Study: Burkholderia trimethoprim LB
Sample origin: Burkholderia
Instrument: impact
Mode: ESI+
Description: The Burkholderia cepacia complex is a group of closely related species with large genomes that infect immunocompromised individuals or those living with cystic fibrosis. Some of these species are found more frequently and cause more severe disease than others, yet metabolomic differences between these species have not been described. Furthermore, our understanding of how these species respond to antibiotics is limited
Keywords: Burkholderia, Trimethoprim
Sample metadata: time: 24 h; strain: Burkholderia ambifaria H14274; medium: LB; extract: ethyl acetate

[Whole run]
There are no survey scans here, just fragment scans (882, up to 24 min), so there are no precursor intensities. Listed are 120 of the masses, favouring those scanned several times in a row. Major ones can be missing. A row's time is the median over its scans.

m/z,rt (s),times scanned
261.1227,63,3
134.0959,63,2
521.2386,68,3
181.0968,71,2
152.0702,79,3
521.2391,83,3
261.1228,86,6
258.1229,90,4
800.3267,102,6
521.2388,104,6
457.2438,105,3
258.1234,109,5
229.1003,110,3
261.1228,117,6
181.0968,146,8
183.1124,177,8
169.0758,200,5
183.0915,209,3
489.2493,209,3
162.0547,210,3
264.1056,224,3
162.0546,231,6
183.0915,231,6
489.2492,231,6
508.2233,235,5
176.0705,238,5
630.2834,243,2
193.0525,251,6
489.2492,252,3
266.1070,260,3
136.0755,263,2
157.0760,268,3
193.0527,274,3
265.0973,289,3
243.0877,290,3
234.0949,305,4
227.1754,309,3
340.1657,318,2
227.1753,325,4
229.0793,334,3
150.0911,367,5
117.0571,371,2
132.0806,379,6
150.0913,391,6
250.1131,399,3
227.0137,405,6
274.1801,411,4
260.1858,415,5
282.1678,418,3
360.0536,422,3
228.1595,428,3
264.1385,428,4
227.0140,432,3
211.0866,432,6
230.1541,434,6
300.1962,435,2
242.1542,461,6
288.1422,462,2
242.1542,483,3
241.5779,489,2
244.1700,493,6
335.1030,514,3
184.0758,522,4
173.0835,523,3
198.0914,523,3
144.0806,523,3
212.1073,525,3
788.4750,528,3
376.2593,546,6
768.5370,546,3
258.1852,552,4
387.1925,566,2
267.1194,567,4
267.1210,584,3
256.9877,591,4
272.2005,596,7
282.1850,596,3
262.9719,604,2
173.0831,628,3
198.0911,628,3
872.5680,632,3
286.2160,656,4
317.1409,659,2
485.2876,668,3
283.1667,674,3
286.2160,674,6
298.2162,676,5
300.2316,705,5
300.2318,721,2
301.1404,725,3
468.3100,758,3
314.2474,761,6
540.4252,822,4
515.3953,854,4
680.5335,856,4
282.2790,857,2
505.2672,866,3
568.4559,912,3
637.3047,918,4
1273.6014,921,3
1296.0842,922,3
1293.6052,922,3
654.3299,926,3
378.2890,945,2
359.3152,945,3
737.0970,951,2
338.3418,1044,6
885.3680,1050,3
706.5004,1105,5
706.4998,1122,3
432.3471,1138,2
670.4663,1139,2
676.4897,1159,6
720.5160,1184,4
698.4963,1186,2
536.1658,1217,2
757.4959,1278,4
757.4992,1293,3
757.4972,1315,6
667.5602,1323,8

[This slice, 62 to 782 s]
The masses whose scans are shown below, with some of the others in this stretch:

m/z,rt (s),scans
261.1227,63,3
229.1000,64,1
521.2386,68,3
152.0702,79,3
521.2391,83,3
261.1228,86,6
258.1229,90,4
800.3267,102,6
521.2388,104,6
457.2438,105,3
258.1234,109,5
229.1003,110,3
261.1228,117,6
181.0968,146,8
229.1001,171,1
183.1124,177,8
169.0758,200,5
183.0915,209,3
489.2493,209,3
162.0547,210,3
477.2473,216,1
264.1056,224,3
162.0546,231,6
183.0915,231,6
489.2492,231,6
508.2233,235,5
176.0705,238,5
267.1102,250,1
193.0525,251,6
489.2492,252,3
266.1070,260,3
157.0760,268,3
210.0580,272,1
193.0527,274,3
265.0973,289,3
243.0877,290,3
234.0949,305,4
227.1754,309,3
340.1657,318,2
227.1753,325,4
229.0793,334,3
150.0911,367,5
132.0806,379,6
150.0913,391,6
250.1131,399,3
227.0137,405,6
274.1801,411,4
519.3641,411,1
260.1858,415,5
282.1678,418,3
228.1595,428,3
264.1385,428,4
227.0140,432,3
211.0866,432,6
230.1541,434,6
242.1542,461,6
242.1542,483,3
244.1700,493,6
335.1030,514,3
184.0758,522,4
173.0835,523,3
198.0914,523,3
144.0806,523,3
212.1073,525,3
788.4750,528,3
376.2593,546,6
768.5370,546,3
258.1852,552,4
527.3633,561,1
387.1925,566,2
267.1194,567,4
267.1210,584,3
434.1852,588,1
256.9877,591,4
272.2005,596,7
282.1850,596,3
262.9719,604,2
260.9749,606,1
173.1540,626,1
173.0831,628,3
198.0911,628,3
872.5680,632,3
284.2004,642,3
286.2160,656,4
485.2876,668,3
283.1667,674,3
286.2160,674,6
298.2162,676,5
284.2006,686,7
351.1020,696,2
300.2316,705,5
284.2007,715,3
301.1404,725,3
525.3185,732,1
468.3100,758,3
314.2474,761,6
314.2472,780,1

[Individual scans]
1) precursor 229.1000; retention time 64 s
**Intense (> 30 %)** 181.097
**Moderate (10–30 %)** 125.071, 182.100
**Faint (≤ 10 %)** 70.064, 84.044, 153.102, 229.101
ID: Tentatively cyclo(methionylpropyl), CSCCC1NC(=O)C2CCCN2C1=O or a related isomer (C10H16N2O2S, [M+H]+). Confidence 0.60.
Peak assignments:
- 70.064 = C4H8N+
- 84.044 = C4H6NO+
- 125.071 = C6H9N2O+
- 153.102 = C8H13N2O+
- 181.097 = C9H13N2O2+
- 229.101 = C10H17N2O2S+ (precursor)

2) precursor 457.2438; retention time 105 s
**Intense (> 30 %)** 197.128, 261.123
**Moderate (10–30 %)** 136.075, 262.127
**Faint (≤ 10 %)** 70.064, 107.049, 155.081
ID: Tentatively Mabetailiamide, CC(C)C1NC(=O)C2CCCN2C(=O)C(Cc2ccc(O)cc2)NC(=O)C2CCCN2C1=O or a related isomer (C24H32N4O5, [M+H]+). Confidence 0.60.
Peak assignments:
- 70.064 = C4H8N+
- 107.049 = C7H7O+
- 136.075 = C8H10NO+
- 155.081 = C7H11N2O2+
- 197.128 = C10H17N2O2+
- 261.123 = C14H17N2O3+

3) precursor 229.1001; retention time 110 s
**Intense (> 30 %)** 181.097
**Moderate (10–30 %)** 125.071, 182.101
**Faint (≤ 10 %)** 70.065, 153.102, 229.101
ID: Tentatively cyclo(methionylpropyl), CSCCC1NC(=O)C2CCCN2C1=O or a related isomer (C10H16N2O2S, [M+H]+). Confidence 0.60.
Peak assignments:
- 70.065 = C4H8N+
- 125.071 = C6H9N2O+
- 153.102 = C8H13N2O+
- 181.097 = C9H13N2O2+
- 229.101 = C10H17N2O2S+ (precursor)

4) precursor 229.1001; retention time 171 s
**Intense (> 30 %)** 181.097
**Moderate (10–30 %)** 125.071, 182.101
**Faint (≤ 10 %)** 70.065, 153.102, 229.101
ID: Tentatively cyclo(methionylpropyl), CSCCC1NC(=O)C2CCCN2C1=O or a related isomer (C10H16N2O2S, [M+H]+). Confidence 0.60.
Peak assignments:
- 70.065 = C4H8N+
- 125.071 = C6H9N2O+
- 153.102 = C8H13N2O+
- 181.097 = C9H13N2O2+
- 229.101 = C10H17N2O2S+ (precursor)

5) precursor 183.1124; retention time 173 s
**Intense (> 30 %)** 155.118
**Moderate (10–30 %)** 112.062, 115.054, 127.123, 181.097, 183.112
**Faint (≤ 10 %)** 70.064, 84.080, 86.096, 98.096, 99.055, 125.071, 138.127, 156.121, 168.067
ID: Likely formula C9H14N2O2 ([M+H]+, ion C9H15N2O2+). Confidence 0.78.
Possible structures for C9H14N2O2 [M+H]+ (probability):
- Cyclo(dehydroala-Leu), C=C1NC(=O)C(CC(C)C)NC1=O: 0.25
- Brevibactin B, CC=C1NC(=O)C(C(C)C)NC1=O: 0.04
- other: 0.71
Peak assignments:
- 70.064 = C4H8N+
- 84.080 = C5H10N+
- 86.096 = C5H12N+
- 98.096 = C6H12N+
- 99.055 = C4H7N2O+
- 125.071 = C6H9N2O+
- 127.123 = C7H15N2+
- 155.118 = C8H15N2O+
- 183.112 = C9H15N2O2+ (precursor)

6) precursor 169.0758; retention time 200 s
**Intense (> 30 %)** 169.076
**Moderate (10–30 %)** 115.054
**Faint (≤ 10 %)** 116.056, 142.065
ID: [M+H]+ of C11H8N2; best candidate, uncertain: Norharman, c1ccc2c(c1)[nH]c1cnccc12. Confidence 0.54.
Possible structures for C11H8N2 [M+H]+ (probability):
- Norharman, c1ccc2c(c1)[nH]c1cnccc12: 0.54
- 5-Carboline, c1ccc2c(c1)[nH]c1ccncc12: 0.04
- other: 0.42
Peak assignments:
- 115.054 = C9H7+
- 142.065 = C10H8N+
- 169.076 = C11H9N2+ (precursor)

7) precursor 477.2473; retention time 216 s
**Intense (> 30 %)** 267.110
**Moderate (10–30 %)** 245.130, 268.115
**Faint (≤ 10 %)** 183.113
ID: Likely formula C22H38N4O5 ([M+K]+, ion C22H38KN4O5+). This ion alone may not settle the call. Confidence 0.78.
Peak assignments:
- 245.130 = C14H22KO+
- 267.110 = C11H20KN2O3+

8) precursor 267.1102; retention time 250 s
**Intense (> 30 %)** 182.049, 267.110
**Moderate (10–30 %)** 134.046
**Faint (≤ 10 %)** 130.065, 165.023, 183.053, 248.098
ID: Tentative composition C11H16N5OS+. What was isolated is the M+1 isotope of that ion. Confidence 0.58.

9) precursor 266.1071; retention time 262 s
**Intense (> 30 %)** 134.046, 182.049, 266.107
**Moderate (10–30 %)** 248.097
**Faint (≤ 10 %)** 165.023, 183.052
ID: Likely CSc1nc(NCC=C(C)CO)c2[nH]cnc2n1 (C11H15N5OS, [M+H]+). Confidence 0.73. Class: Imidazopyrimidines.
Possible structures for C11H15N5OS [M+H]+ (probability):
- CSc1nc(NCC=C(C)CO)c2[nH]cnc2n1: 0.73
- other: 0.27
Peak assignments:
- 134.046 = C5H4N5+
- 165.023 = C6H5N4S+ (*c1nc(SC)nc2nc[nH]c12)
- 182.049 = C6H8N5S+ (*Nc1nc(SC)nc2nc[nH]c12)
- 248.097 = C11H14N5S+
- 266.107 = C11H16N5OS+ (precursor)

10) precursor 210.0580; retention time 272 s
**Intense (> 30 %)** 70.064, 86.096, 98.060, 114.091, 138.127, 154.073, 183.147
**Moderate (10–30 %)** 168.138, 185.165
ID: By mass alone: 70.064 C4H8N+. Often a marker: 70.064 (proline immonium); isomers are possible.

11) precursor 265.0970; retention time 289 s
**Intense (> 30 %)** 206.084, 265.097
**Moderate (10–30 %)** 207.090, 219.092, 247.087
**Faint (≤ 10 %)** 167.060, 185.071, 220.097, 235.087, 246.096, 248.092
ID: Likely Perlolyrine, OCc1ccc(-c2nccc3c2[nH]c2ccccc23)o1 (C16H12N2O2, [M+H]+). Confidence 0.74.
Possible structures for C16H12N2O2 [M+H]+ (probability):
- Perlolyrine, OCc1ccc(-c2nccc3c2[nH]c2ccccc23)o1: 0.74
- other: 0.26
Peak assignments:
- 167.060 = C11H7N2+ (*c1nccc2c1[nH]c1ccccc12)
- 185.071 = C11H9N2O+
- 206.084 = C14H10N2+•
- 219.092 = C15H11N2+
- 235.087 = C15H11N2O+
- 247.087 = C16H11N2O+
- 265.097 = C16H13N2O2+ (precursor)

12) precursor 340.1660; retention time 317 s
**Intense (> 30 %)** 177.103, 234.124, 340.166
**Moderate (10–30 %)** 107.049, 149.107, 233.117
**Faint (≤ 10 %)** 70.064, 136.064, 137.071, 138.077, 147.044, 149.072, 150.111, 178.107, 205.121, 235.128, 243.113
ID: Tentative composition C19H22N3O3+. A better scan would help confirm this. Confidence 0.87.
Peak assignments:
- 70.064 = C4H8N+
- 107.049 = C7H7O+
- 137.071 = C7H9N2O+
- 147.044 = C9H7O2+
- 149.072 = C8H9N2O+
- 149.107 = C9H13N2+
- 177.103 = C10H13N2O+
- 233.117 = C14H17O3+
- 234.124 = C12H16N3O2+
- 243.113 = C14H15N2O2+
- 340.166 = C19H22N3O3+ (precursor)

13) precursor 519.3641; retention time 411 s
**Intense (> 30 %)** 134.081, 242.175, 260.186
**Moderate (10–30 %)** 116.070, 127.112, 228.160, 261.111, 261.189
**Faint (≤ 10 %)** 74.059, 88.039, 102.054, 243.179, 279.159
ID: Tentative composition C26H51N2O8+. This ion alone may not settle the call. Confidence 0.65.
Peak assignments:
- 74.059 = C3H8NO+
- 88.039 = C3H6NO2+
- 102.054 = C4H8NO2+
- 116.070 = C5H10NO2+
- 127.112 = C8H15O+
- 134.081 = C5H12NO3+
- 228.160 = C12H22NO3+
- 242.175 = C13H24NO3+
- 260.186 = C13H26NO4+
- 261.111 = C15H17O4+
- 279.159 = C16H23O4+

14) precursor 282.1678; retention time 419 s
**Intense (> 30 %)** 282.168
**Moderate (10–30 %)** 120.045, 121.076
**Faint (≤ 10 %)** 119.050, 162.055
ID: The ion is C13H25NNaO4+. This ion alone may not settle the call.

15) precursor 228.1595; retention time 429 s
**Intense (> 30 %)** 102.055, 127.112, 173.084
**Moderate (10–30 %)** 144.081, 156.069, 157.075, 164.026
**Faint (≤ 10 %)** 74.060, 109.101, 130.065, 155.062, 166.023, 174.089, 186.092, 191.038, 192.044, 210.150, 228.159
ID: The ion is C12H22NO3+. Much of the strong signal is not assigned to this ion.

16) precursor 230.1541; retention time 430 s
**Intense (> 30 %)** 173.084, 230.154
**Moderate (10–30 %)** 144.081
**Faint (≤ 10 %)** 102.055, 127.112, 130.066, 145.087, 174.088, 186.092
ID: [M+H]+ of C15H19NO; best candidate, uncertain: 3-Methyl-2-pentyl-1H-quinolin-4-one, CCCCCc1[nH]c2ccccc2c(=O)c1C. Confidence 0.62.
Possible structures for C15H19NO [M+H]+ (probability):
- 3-Methyl-2-pentyl-1H-quinolin-4-one, CCCCCc1[nH]c2ccccc2c(=O)c1C: 0.62
- 1-Methyl-2-pentyl-4(1H)-quinolinone, CCCCCc1cc(=O)c2ccccc2n1C: 0.04
- 2-methyl-3-pentyl-1H-quinolin-4-one, CCCCCc1c(C)[nH]c2ccccc2c1=O: 0.04
- other: 0.30
Peak assignments:
- 127.112 = C8H15O+
- 130.066 = C9H8N+
- 144.081 = C10H10N+
- 173.084 = C11H11NO+•
- 186.092 = C12H12NO+
- 230.154 = C15H20NO+ (precursor)

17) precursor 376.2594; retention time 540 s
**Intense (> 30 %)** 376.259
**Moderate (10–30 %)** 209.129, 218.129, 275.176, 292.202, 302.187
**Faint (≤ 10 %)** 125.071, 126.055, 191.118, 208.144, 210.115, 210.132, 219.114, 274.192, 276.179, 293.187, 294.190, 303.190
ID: Likely CC(C)(C)C(=O)Nc1cc(NC(=O)C(C)(C)C)cc(NC(=O)C(C)(C)C)c1 (C21H33N3O3, [M+H]+). Confidence 0.71.
Possible structures for C21H33N3O3 [M+H]+ (probability):
- CC(C)(C)C(=O)Nc1cc(NC(=O)C(C)(C)C)cc(NC(=O)C(C)(C)C)c1: 0.71
- other: 0.29
Peak assignments:
- 125.071 = C6H9N2O+
- 126.055 = C6H8NO2+
- 191.118 = C11H15N2O+
- 208.144 = C11H18N3O+
- 209.129 = C11H17N2O2+
- 218.129 = C12H16N3O+
- 219.114 = C12H15N2O2+
- 274.192 = C16H24N3O+
- 275.176 = C16H23N2O2+ (*c1cc(NC(=O)C(C)(C)C)cc(NC(=O)C(C)(C)C)c1)
- 292.202 = C16H26N3O2+ (*Nc1cc(NC(=O)C(C)(C)C)cc(NC(=O)C(C)(C)C)c1)
- 293.187 = C16H25N2O3+
- 302.187 = C17H24N3O2+
- 376.259 = C21H34N3O3+ (precursor)

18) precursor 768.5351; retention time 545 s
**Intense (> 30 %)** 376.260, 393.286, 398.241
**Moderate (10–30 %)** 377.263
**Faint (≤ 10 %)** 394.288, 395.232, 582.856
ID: Comes out with scan 17, and the two masses fit one molecule, C21H33N3O3, as [M+H]+ there and [2M+NH4]+ here. That would make the ion C42H70N7O6+.
Peak assignments:
- 376.260 = C21H34N3O3+
- 393.286 = C21H37N4O3+
- 395.232 = C24H31N2O3+

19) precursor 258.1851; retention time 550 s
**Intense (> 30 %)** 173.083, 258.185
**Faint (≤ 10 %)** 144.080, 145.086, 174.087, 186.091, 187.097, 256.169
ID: Likely HMHQ, CCCCCCCc1[nH]c2ccccc2c(=O)c1C (C17H23NO, [M+H]+). Confidence 0.83.
Possible structures for C17H23NO [M+H]+ (probability):
- HMHQ, CCCCCCCc1[nH]c2ccccc2c(=O)c1C: 0.83
- other: 0.17
Peak assignments:
- 144.080 = C10H10N+
- 173.083 = C11H11NO+•
- 186.091 = C12H12NO+ (*CCc1[nH]c2ccccc2c(=O)c1C)
- 258.185 = C17H24NO+ (precursor)

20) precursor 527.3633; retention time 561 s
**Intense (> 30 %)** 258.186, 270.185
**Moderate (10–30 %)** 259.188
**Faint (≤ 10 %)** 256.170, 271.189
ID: Tentative composition C35H47N2O2+. Confidence 0.73.
Peak assignments:
- 256.170 = C17H22NO+
- 258.186 = C17H24NO+
- 270.185 = C18H24NO+

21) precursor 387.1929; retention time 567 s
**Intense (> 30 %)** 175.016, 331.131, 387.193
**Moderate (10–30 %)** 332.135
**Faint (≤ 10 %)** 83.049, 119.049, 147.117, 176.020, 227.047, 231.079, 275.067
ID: Tentative composition C19H32O6P+. Confidence 0.66.
Possible structures for C19H31O6P [M+H]+ (probability):
- CC(C)(C)c1ccc(OP2(=O)OCC(CO)(CO)CO2)c(C(C)(C)C)c1 (in silico): 0.18
- other: 0.82
Peak assignments:
- 83.049 = C5H7O+
- 119.049 = C8H7O+
- 147.117 = C11H15+
- 175.016 = C6H8O4P+
- 227.047 = C10H12O4P+
- 275.067 = C11H16O6P+
- 331.131 = C15H24O6P+
- 387.193 = C19H32O6P+ (precursor)

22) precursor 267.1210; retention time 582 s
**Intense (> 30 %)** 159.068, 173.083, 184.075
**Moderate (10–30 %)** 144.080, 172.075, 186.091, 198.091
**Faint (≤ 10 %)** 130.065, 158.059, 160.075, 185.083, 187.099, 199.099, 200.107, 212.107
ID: Probably not a sample metabolite as such: calcium adduct ion, CaC8H23N2O5+. Confidence 0.66.

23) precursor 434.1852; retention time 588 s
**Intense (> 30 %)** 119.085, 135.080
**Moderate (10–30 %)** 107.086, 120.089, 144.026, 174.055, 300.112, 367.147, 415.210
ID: By mass alone: 119.085 C9H11+, 107.086 C8H11+.

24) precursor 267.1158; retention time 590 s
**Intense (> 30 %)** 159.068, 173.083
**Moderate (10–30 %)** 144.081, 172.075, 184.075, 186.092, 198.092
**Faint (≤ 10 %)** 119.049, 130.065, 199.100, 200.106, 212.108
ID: Tentative formulas, best first: C13H19N2O2S+ 0.86. The first would be C13H18N2O2S as [M+H]+. Under C13H19N2O2S+: peaks explained: 200.106 C13H14NO+, 198.092 C13H12NO+, 186.092 C12H12NO+, 184.075 C12H10NO+, 172.075 C11H10NO+, 144.081 C10H10N+, 130.065 C9H8N+, 119.049 C8H7O+.

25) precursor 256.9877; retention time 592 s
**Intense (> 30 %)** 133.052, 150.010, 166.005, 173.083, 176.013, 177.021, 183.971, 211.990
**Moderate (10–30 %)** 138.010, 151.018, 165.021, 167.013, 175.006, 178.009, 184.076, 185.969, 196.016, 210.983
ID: Likely formula C10H6Cl2N2O2 ([M+H]+, ion C10H7Cl2N2O2+). Confidence 0.72.
Peak assignments:
- 133.052 = C8H7NO+•
- 138.010 = C7H5ClN+
- 150.010 = C8H5ClN+
- 151.018 = C8H6ClN+•
- 165.021 = C8H6ClN2+
- 166.005 = C8H5ClNO+
- 167.013 = C8H6ClNO+•
- 175.006 = C9H4ClN2+
- 176.013 = C9H5ClN2+•
- 177.021 = C9H6ClN2+
- 183.971 = C8H4Cl2N+
- 196.016 = C9H7ClNO2+
- 210.983 = C9H5Cl2N2+
- 211.990 = C9H6Cl2N2+•

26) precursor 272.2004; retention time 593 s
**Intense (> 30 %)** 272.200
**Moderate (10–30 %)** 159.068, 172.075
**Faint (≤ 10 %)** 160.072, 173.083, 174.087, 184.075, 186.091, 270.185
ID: [M+H]+ of C18H25NO; probably 2-Nonylquinolin-4(1h)-One, CCCCCCCCCc1cc(=O)c2ccccc2[nH]1 or a near isomer. Confidence 0.82.
Possible structures for C18H25NO [M+H]+ (probability):
- 2-Nonylquinolin-4(1h)-One, CCCCCCCCCc1cc(=O)c2ccccc2[nH]1: 0.40
- 3-methyl-2-octyl-1H-quinolin-4-one, CCCCCCCCc1[nH]c2ccccc2c(=O)c1C: 0.04
- other: 0.56
Peak assignments:
- 159.068 = C10H9NO+•
- 172.075 = C11H10NO+
- 173.083 = C11H11NO+•
- 186.091 = C12H12NO+
- 272.200 = C18H26NO+ (precursor)

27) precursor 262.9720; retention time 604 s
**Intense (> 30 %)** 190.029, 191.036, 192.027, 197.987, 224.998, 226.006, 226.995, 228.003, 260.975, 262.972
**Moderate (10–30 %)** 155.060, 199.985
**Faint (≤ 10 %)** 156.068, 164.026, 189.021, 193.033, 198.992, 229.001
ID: Tentative composition C10H8Cl3N2+. What was isolated is the M+2 isotope of that ion.

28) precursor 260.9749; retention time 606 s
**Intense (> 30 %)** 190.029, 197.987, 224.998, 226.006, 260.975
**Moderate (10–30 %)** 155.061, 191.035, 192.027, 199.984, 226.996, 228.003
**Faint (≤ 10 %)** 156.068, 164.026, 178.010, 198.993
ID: Likely formula C10H7Cl3N2 ([M+H]+, ion C10H8Cl3N2+).

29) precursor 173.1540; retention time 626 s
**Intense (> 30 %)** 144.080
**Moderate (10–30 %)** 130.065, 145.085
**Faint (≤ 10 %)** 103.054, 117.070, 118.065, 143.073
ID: No confident match or formula.

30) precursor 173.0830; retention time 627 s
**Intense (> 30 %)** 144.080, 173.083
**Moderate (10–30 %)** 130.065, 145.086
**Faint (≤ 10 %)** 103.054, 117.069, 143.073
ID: By mass alone: 144.080 C10H10N+, 130.065 C9H8N+, 117.069 C9H9+. Often a marker: 130.065 (indole methylene); isomers are possible.

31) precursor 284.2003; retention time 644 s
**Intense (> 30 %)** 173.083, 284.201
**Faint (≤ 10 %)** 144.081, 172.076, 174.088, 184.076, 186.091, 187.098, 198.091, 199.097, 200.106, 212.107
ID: [M+H]+ of C19H25NO; best candidate, uncertain: 3-methyl-2-[(E)-non-2-enyl]-1H-quinolin-4-one, CCCCCCC=CCc1[nH]c2ccccc2c(=O)c1C. Confidence 0.62.
Possible structures for C19H25NO [M+H]+ (probability):
- 3-methyl-2-[(E)-non-2-enyl]-1H-quinolin-4-one, CCCCCCC=CCc1[nH]c2ccccc2c(=O)c1C: 0.62
- 2-methyl-3-[(Z)-non-2-enyl]-1H-quinolin-4-one, CCCCCCC=CCc1c(C)[nH]c2ccccc2c1=O: 0.06
- other: 0.32
Peak assignments:
- 144.081 = C10H10N+
- 172.076 = C11H10NO+
- 173.083 = C11H11NO+•
- 184.076 = C12H10NO+
- 186.091 = C12H12NO+
- 198.091 = C13H12NO+
- 200.106 = C13H14NO+
- 212.107 = C14H14NO+
- 284.201 = C19H26NO+ (precursor)

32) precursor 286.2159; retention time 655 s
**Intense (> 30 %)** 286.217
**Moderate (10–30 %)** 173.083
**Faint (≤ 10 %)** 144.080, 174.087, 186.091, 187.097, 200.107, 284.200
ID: Likely HMNQ, CCCCCCCCCc1[nH]c2ccccc2c(=O)c1C (C19H27NO, [M+H]+). Confidence 0.81.
Possible structures for C19H27NO [M+H]+ (probability):
- HMNQ, CCCCCCCCCc1[nH]c2ccccc2c(=O)c1C: 0.81
- other: 0.19
Peak assignments:
- 144.080 = C10H10N+
- 173.083 = C11H11NO+•
- 186.091 = C12H12NO+ (*CCc1[nH]c2ccccc2c(=O)c1C)
- 200.107 = C13H14NO+ (*CCCc1[nH]c2ccccc2c(=O)c1C)
- 286.217 = C19H28NO+ (precursor)

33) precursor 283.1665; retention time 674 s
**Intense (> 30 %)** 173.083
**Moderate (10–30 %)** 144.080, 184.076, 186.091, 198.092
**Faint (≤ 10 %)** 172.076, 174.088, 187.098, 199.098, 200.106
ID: Tentative formulas, best first: C14H23N2O4+ 0.17.

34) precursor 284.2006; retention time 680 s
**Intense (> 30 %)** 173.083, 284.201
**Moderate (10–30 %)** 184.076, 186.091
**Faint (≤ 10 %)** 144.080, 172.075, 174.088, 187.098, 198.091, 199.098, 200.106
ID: [M+H]+ of C19H25NO; best candidate, uncertain: 3-methyl-2-[(E)-non-2-enyl]-1H-quinolin-4-one, CCCCCCC=CCc1[nH]c2ccccc2c(=O)c1C. Confidence 0.62.
Possible structures for C19H25NO [M+H]+ (probability):
- 3-methyl-2-[(E)-non-2-enyl]-1H-quinolin-4-one, CCCCCCC=CCc1[nH]c2ccccc2c(=O)c1C: 0.62
- 2-methyl-3-[(Z)-non-2-enyl]-1H-quinolin-4-one, CCCCCCC=CCc1c(C)[nH]c2ccccc2c1=O: 0.06
- other: 0.32
Peak assignments:
- 144.080 = C10H10N+
- 172.075 = C11H10NO+
- 173.083 = C11H11NO+•
- 184.076 = C12H10NO+
- 186.091 = C12H12NO+
- 198.091 = C13H12NO+
- 200.106 = C13H14NO+
- 284.201 = C19H26NO+ (precursor)

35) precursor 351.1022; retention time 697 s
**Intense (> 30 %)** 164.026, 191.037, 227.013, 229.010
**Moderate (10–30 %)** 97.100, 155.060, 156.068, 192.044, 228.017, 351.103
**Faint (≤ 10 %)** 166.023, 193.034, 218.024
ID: Tentative composition C18H21Cl2N2O+. Confidence 0.62.
Peak assignments:
- 97.100 = C7H13+
- 155.060 = C10H7N2+
- 156.068 = C10H8N2+•
- 164.026 = C9H7ClN+
- 191.037 = C10H8ClN2+
- 227.013 = C10H9Cl2N2+
- 351.103 = C18H21Cl2N2O+ (precursor)

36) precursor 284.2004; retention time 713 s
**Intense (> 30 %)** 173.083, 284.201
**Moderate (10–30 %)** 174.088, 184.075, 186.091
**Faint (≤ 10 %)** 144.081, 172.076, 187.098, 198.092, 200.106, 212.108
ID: [M+H]+ of C19H25NO; best candidate, uncertain: 3-methyl-2-[(E)-non-2-enyl]-1H-quinolin-4-one, CCCCCCC=CCc1[nH]c2ccccc2c(=O)c1C. Confidence 0.62.
Possible structures for C19H25NO [M+H]+ (probability):
- 3-methyl-2-[(E)-non-2-enyl]-1H-quinolin-4-one, CCCCCCC=CCc1[nH]c2ccccc2c(=O)c1C: 0.62
- 2-methyl-3-[(Z)-non-2-enyl]-1H-quinolin-4-one, CCCCCCC=CCc1c(C)[nH]c2ccccc2c1=O: 0.06
- other: 0.32
Peak assignments:
- 144.081 = C10H10N+
- 172.076 = C11H10NO+
- 173.083 = C11H11NO+•
- 184.075 = C12H10NO+
- 186.091 = C12H12NO+
- 198.092 = C13H12NO+
- 200.106 = C13H14NO+
- 212.108 = C14H14NO+
- 284.201 = C19H26NO+ (precursor)

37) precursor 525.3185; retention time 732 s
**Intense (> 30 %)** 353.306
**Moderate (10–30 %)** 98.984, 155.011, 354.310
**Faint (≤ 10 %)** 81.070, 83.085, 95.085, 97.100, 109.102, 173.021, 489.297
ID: Likely formula C25H49O9P ([M+H]+, ion C25H50O9P+). Confidence 0.98.
Peak assignments:
- 81.070 = C6H9+
- 83.085 = C6H11+
- 95.085 = C7H11+
- 97.100 = C7H13+
- 98.984 = H4O4P+
- 155.011 = C3H8O5P+
- 173.021 = C3H10O6P+
- 353.306 = C22H41O3+
- 489.297 = C25H46O7P+

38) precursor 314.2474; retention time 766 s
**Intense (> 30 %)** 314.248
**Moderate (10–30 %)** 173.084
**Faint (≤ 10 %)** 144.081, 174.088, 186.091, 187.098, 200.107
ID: Tentatively 3-methyl-2-undecyl-1H-quinolin-4-one, CCCCCCCCCCCc1[nH]c2ccccc2c(=O)c1C or a related isomer (C21H31NO, [M+H]+). Confidence 0.60.
Peak assignments:
- 144.081 = C10H10N+
- 173.084 = C11H11NO+•
- 186.091 = C12H12NO+
- 200.107 = C13H14NO+
- 314.248 = C21H32NO+ (precursor)

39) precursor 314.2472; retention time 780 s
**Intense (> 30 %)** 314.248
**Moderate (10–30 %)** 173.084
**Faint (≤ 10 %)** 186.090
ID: Tentatively 3-methyl-2-undecyl-1H-quinolin-4-one, CCCCCCCCCCCc1[nH]c2ccccc2c(=O)c1C or a related isomer (C21H31NO, [M+H]+). Confidence 0.59.
Peak assignments:
- 173.084 = C11H11NO+•
- 314.248 = C21H32NO+ (precursor)

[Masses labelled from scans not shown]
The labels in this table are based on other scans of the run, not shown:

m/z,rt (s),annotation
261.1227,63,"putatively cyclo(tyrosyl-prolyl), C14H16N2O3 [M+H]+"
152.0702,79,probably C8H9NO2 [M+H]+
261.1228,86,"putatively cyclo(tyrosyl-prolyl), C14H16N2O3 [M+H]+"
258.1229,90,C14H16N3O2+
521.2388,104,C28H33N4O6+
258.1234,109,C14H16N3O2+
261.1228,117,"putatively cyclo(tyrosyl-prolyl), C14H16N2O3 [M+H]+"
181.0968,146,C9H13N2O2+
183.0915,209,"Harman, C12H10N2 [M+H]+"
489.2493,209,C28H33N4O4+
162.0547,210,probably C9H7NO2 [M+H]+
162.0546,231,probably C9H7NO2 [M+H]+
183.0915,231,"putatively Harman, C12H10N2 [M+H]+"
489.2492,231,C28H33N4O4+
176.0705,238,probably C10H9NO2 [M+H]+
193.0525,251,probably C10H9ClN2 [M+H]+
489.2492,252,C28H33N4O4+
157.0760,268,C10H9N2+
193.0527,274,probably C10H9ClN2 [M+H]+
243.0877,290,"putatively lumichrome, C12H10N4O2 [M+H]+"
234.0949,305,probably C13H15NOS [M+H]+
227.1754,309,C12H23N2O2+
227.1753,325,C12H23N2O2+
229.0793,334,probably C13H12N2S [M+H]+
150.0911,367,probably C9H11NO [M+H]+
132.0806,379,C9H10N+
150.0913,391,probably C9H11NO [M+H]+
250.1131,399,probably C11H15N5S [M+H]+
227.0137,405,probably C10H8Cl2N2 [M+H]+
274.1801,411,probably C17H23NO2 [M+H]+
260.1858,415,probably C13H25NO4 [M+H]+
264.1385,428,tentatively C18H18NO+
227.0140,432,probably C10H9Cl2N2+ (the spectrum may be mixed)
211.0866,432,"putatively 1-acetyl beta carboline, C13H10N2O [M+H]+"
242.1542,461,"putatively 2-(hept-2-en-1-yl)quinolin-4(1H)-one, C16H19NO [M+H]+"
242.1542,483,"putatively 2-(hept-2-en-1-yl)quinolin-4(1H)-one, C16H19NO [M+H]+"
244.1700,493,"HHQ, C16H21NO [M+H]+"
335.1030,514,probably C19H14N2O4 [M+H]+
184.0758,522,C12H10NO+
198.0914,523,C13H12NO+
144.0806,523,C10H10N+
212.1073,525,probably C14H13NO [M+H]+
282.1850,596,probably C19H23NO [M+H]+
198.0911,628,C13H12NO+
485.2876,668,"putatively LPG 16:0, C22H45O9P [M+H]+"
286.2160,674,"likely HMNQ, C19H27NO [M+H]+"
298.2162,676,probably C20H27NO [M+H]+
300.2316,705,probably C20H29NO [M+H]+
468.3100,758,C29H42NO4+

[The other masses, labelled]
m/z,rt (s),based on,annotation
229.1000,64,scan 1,"tentatively cyclo(methionylpropyl) or an isomer, C10H16N2O2S [M+H]+"
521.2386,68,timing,probably [2M+H]+ of the molecule that gives 261.1227 (putatively cyclo(tyrosyl-prolyl))
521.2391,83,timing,probably [2M+H]+ of the molecule that gives 261.1228 (putatively cyclo(tyrosyl-prolyl))
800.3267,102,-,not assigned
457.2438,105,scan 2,"tentatively Mabetailiamide or an isomer, C24H32N4O5 [M+H]+"
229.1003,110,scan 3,"tentatively cyclo(methionylpropyl) or an isomer, C10H16N2O2S [M+H]+"
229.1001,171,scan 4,"tentatively cyclo(methionylpropyl) or an isomer, C10H16N2O2S [M+H]+"
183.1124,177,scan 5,probably C9H14N2O2 [M+H]+
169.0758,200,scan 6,"tentatively Norharman, C11H8N2 [M+H]+"
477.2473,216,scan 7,probably C22H38N4O5 [M+K]+
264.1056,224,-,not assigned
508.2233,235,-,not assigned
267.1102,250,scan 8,perhaps an isotope peak of C11H16N5OS+
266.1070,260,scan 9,"likely CSc1nc(NCC=C(C)CO)c2[nH]cnc2n1, C11H15N5OS [M+H]+"
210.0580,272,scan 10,not assigned
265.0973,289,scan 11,"likely Perlolyrine, C16H12N2O2 [M+H]+"
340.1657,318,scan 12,tentatively C19H22N3O3+
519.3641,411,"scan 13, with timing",probably [2M+H]+ of the molecule that gives 260.1858 (C13H25NO4)
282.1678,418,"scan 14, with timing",probably [M+Na]+ of the molecule that gives 260.1858 (C13H25NO4)
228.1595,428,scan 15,probably C12H22NO3+ (the spectrum may be mixed)
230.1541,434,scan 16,"tentatively 3-Methyl-2-pentyl-1H-quinolin-4-one, C15H19NO [M+H]+"
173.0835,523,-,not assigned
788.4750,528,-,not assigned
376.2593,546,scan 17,"likely CC(C)(C)C(=O)Nc1cc(NC(=O)C(C)(C)C)cc(NC(=O)C(C)(C)C)c1, C21H33N3O3 [M+H]+, usually a lab contaminant"
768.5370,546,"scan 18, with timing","probably [2M+NH4]+ of the molecule that gives 376.2593 (C21H33N3O3), usually a lab contaminant"
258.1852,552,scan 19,"likely HMHQ, C17H23NO [M+H]+"
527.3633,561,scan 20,tentatively C35H47N2O2+
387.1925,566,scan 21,tentatively C19H32O6P+
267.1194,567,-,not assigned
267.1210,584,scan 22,probably a calcium adduct ion
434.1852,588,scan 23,not assigned
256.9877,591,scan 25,probably C10H6Cl2N2O2 [M+H]+
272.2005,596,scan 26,"likely 2-Nonylquinolin-4(1h)-One or an isomer, C18H25NO [M+H]+"
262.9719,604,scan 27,perhaps an isotope peak of C10H8Cl3N2+
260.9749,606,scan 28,probably C10H7Cl3N2 [M+H]+
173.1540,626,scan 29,not assigned
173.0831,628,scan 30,not assigned
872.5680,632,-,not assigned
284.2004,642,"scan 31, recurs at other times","tentatively 3-methyl-2-[(E)-non-2-enyl]-1H-quinolin-4-one, C19H25NO [M+H]+ (perhaps background, or a peak's tail)"
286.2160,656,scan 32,"likely HMNQ, C19H27NO [M+H]+"
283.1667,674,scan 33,not assigned
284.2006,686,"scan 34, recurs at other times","tentatively 3-methyl-2-[(E)-non-2-enyl]-1H-quinolin-4-one, C19H25NO [M+H]+ (perhaps background, or a peak's tail)"
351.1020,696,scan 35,tentatively C18H21Cl2N2O+
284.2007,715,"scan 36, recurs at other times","tentatively 3-methyl-2-[(E)-non-2-enyl]-1H-quinolin-4-one, C19H25NO [M+H]+ (perhaps background, or a peak's tail)"
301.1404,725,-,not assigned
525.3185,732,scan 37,probably C25H49O9P [M+H]+
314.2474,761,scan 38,"tentatively 3-methyl-2-undecyl-1H-quinolin-4-one or an isomer, C21H31NO [M+H]+"
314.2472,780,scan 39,"tentatively 3-methyl-2-undecyl-1H-quinolin-4-one or an isomer, C21H31NO [M+H]+"

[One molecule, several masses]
- At 63 s, 2 masses probably come from one molecule, putatively cyclo(tyrosyl-prolyl) (C14H16N2O3): 261.1227 [M+H]+ and 521.2386 [2M+H]+.
- At 86 s, 2 masses probably come from one molecule, putatively cyclo(tyrosyl-prolyl) (C14H16N2O3): 261.1228 [M+H]+ and 521.2391 [2M+H]+.
- At 415 s, 3 masses probably come from one molecule, C13H25NO4: 260.1858 [M+H]+, 282.1678 [M+Na]+ and 519.3641 [2M+H]+.
- At 546 s, 2 masses probably come from one molecule, likely CC(C)(C)C(=O)Nc1cc(NC(=O)C(C)(C)C)cc(NC(=O)C(C)(C)C)c1 (C21H33N3O3), usually a lab contaminant: 376.2593 [M+H]+ and 768.5370 [2M+NH4]+.